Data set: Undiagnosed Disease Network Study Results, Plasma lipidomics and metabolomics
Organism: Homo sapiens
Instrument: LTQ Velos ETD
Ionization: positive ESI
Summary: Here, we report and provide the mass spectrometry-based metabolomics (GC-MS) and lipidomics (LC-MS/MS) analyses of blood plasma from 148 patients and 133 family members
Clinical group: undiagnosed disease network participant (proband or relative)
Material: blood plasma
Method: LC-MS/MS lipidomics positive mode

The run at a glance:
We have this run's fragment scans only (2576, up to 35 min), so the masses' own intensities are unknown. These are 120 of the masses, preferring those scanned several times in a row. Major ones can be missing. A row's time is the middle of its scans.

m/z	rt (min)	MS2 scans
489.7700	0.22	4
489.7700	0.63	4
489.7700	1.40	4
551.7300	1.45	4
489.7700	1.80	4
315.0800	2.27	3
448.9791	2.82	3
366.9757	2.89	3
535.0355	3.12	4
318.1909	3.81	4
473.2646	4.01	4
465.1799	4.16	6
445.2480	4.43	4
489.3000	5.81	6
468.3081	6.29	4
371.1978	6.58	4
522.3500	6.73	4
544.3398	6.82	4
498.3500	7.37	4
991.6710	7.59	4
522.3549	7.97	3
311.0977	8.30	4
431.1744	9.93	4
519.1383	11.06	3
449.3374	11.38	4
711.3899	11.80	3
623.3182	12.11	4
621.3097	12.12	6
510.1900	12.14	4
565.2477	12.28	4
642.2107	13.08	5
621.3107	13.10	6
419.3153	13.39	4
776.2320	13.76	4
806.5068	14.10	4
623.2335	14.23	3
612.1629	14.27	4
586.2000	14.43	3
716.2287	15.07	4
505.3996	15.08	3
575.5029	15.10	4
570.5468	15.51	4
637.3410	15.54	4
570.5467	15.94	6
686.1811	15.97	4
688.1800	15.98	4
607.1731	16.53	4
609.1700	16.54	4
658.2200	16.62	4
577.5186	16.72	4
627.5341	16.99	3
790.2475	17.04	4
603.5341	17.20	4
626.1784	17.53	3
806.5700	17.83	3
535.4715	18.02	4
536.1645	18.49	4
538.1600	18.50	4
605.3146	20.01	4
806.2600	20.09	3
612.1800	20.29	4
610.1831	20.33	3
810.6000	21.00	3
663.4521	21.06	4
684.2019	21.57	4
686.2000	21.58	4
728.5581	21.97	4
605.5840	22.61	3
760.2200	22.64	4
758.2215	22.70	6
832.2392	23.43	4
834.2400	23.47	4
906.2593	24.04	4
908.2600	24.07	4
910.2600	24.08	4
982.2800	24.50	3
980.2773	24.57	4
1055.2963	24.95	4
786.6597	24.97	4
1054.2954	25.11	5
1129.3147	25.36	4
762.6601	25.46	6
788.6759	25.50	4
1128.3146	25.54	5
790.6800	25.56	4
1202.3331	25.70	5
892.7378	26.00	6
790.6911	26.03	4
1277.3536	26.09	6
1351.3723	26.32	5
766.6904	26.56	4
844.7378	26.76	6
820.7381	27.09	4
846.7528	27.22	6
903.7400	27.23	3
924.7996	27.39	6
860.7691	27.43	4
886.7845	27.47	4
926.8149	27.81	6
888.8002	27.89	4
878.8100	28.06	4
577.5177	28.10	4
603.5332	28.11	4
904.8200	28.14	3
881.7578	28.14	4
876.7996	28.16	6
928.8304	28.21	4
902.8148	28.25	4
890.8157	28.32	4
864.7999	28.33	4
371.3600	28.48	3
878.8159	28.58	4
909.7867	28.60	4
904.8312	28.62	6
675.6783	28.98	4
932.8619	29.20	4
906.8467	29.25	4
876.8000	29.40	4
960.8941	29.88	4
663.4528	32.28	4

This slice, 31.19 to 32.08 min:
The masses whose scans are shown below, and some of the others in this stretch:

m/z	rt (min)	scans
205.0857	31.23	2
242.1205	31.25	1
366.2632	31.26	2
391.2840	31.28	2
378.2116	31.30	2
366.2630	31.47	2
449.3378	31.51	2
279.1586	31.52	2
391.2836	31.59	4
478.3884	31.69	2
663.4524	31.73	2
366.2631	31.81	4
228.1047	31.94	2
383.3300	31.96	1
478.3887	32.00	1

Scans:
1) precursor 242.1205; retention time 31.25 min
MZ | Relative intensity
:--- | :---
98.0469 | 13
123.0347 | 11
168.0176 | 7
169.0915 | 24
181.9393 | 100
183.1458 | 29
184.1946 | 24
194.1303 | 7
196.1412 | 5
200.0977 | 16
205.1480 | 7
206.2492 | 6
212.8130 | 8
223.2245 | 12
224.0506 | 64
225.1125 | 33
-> Best ion formula, uncertain: C12H20NO2S+. This scan alone may not settle the call. Some main peaks are unassigned, so the spectrum may be mixed.

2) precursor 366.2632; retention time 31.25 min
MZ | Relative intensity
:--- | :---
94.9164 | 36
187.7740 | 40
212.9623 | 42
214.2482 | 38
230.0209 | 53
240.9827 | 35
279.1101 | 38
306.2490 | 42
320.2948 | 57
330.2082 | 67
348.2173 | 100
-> Best ion formula, uncertain: C21H36NO4+. This scan alone may not settle the call.

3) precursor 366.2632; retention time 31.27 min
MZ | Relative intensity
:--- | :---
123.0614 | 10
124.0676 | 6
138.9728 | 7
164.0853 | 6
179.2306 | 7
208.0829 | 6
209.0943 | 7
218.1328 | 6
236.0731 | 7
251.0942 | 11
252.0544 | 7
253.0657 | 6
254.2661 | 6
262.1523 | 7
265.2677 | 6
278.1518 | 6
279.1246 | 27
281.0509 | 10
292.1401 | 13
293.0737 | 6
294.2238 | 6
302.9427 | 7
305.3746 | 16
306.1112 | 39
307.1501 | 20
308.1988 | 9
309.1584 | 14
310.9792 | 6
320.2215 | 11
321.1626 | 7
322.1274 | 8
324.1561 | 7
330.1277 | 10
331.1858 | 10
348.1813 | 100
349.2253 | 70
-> Best ion formula, uncertain: C21H36NO4+. This scan alone may not settle the call. Some main peaks are unassigned, so the spectrum may be mixed.

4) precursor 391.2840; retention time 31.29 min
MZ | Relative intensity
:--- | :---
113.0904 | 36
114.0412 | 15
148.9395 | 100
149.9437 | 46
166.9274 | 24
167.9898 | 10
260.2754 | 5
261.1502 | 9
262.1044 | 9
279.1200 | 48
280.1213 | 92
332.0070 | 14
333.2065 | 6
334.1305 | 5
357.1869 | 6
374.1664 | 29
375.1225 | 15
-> The ion is C24H39O4+. This scan alone may not settle the call. Some main peaks are unassigned, so the spectrum may be mixed.

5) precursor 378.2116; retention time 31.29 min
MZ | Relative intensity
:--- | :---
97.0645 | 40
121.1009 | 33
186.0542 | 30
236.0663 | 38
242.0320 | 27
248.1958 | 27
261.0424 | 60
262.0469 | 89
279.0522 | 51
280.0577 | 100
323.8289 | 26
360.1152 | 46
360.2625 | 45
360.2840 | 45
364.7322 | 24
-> Low-mass fragments fit 121.1009 C9H13+, 97.0645 C6H9O+. No confident formula. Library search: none.

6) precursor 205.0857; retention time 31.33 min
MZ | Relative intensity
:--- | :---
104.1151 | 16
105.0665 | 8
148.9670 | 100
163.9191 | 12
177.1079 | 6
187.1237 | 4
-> Best ion formula, uncertain: C12H13O3+. This scan alone may not settle the call. Some main peaks are unassigned, so the spectrum may be mixed.

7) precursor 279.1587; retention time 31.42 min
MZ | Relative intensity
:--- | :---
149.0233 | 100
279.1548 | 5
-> C16H23O4+; most likely C16H22O4 as [M+H]+. No structure assigned.
Peak assignments:
  149.0233: C8H5O3+ loss of C8H18O
Possible structures for C16H22O4 [M+H]+ (probability):
  Dibutyl phthalate, CCCCOC(=O)c1ccccc1C(=O)OCCCC, p=0.27
  Diisobutyl phthalate, CC(C)COC(=O)c1ccccc1C(=O)OCC(C)C, p=0.06
  Octyl hydrogen phthalate, CCCCCCCCOC(=O)c1ccccc1C(=O)O, p=0.05
  not listed, p=0.62

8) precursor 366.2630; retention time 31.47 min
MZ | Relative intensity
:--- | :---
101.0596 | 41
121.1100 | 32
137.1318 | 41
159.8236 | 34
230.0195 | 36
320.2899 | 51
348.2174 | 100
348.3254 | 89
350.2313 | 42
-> Best ion formula, uncertain: C21H36NO4+. This scan alone may not settle the call.

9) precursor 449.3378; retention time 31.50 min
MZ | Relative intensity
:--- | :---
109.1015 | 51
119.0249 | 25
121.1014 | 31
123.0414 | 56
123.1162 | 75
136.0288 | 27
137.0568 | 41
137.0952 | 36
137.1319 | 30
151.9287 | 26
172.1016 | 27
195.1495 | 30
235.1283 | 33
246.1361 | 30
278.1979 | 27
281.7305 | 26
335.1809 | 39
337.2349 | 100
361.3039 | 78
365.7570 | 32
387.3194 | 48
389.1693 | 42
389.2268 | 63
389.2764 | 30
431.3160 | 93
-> Best ion formula, uncertain: C26H45N2O4+. This scan alone may not settle the call.

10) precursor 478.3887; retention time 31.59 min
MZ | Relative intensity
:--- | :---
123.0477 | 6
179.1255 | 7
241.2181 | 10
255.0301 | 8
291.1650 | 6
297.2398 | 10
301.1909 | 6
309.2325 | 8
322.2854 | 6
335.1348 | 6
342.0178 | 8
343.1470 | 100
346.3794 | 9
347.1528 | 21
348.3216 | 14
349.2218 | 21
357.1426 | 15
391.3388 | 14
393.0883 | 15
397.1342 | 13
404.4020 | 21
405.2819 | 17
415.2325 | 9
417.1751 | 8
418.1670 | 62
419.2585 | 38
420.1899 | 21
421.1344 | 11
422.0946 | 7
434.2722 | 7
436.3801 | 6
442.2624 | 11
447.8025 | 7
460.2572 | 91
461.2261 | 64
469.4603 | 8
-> Best ion formula, uncertain: C29H52NO4+. This scan alone may not settle the call. Some main peaks are unassigned, so the spectrum may be mixed.

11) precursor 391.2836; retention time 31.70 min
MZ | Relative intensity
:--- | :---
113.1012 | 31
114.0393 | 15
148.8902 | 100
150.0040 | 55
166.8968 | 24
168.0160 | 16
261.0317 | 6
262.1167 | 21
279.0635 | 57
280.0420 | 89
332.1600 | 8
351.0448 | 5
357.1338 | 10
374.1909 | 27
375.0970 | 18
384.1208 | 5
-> Best ion formula, uncertain: C24H39O4+. Some main peaks are unassigned, so the spectrum may be mixed.

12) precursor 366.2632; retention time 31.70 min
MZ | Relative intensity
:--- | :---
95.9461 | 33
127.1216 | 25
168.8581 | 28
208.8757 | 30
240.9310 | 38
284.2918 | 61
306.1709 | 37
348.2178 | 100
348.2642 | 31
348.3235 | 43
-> Best ion formula, uncertain: C21H36NO4+. This scan alone may not settle the call.

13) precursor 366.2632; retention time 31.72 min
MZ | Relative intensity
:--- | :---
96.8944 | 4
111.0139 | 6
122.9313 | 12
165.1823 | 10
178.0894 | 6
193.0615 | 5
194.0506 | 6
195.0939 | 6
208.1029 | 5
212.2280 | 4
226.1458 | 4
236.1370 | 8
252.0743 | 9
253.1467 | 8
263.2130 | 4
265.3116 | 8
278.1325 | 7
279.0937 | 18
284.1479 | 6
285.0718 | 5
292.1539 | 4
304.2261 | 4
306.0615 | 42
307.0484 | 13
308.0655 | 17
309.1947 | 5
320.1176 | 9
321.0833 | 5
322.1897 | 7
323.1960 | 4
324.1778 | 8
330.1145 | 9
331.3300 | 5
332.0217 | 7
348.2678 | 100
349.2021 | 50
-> Best ion formula, uncertain: C21H36NO4+. This scan alone may not settle the call. Some main peaks are unassigned, so the spectrum may be mixed.

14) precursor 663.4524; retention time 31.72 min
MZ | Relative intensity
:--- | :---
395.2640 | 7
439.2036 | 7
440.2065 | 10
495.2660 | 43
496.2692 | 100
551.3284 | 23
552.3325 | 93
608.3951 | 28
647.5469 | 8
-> [M+H]+ of C42H63O4P, probably Tris(2,4-di-tert-butylphenyl)phosphate, CC(C)(C)c1ccc(OP(=O)(Oc2ccc(C(C)(C)C)cc2C(C)(C)C)Oc2ccc(C(C)(C)C)cc2C(C)(C)C)c(C(C)(C)C)c1.

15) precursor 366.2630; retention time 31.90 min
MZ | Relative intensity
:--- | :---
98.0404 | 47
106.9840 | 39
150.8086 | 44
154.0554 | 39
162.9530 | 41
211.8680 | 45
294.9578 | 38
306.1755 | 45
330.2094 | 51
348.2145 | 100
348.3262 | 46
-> Best ion formula, uncertain: C21H36NO4+. This scan alone may not settle the call.

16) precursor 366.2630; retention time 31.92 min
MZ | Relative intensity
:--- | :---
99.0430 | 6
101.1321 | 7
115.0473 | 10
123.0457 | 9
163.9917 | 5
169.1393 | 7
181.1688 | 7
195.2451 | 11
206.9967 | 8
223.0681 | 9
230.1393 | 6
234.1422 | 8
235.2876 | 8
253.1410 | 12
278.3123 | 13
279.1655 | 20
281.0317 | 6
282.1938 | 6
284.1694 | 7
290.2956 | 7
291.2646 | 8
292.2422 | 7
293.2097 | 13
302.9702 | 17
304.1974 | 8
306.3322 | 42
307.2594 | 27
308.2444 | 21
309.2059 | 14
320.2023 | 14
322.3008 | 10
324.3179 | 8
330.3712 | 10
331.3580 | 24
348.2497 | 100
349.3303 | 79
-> Best ion formula, uncertain: C21H36NO4+. Some main peaks are unassigned, so the spectrum may be mixed.

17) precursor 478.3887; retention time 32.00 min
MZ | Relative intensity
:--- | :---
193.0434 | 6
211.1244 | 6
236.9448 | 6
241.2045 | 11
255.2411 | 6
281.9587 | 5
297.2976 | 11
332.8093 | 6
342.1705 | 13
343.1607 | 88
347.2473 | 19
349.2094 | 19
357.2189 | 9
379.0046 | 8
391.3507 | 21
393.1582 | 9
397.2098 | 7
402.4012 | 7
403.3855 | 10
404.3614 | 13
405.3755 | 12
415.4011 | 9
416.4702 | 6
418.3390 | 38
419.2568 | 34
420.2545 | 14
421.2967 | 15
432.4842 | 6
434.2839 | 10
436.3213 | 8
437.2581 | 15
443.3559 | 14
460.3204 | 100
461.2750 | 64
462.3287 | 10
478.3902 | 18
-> Best ion formula, uncertain: C29H52NO4+. This scan alone may not settle the call. Some main peaks are unassigned, so the spectrum may be mixed.

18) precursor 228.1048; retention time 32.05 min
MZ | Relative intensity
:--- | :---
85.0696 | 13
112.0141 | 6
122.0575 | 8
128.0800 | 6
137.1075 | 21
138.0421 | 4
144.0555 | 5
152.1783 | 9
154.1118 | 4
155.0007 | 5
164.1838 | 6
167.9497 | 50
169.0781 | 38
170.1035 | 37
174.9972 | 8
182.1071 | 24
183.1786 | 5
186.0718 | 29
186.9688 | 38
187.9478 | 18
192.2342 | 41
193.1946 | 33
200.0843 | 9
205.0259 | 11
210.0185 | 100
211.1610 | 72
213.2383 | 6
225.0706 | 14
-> No confident formula. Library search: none.

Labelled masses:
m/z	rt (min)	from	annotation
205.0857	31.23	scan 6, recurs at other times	tentatively C12H13O3+ (the spectrum may be mixed) (perhaps background, or a peak's tail)
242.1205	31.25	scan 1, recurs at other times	tentatively C12H20NO2S+ (the spectrum may be mixed) (perhaps background, or a peak's tail)
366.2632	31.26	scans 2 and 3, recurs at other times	tentatively C21H36NO4+ (perhaps background, or a peak's tail)
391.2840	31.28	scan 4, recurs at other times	probably C24H39O4+ (the spectrum may be mixed) (perhaps background, or a peak's tail)
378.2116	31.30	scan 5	unassigned
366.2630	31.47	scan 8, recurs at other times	tentatively C21H36NO4+ (perhaps background, or a peak's tail)
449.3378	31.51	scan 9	tentatively C26H45N2O4+
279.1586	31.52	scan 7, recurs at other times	probably C16H22O4 [M+H]+ (perhaps background, or a peak's tail)
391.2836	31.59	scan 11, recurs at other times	tentatively C24H39O4+ (the spectrum may be mixed) (perhaps background, or a peak's tail)
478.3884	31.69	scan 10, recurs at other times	tentatively C29H52NO4+ (the spectrum may be mixed) (perhaps background, or a peak's tail)
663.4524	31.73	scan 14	likely Tris(2,4-di-tert-butylphenyl)phosphate, C42H63O4P [M+H]+, usually a lab contaminant
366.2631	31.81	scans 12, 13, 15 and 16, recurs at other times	tentatively C21H36NO4+ (perhaps background, or a peak's tail)
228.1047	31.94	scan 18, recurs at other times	unassigned (perhaps background, or a peak's tail)
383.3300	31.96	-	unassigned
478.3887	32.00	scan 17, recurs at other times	tentatively C29H52NO4+ (the spectrum may be mixed) (perhaps background, or a peak's tail)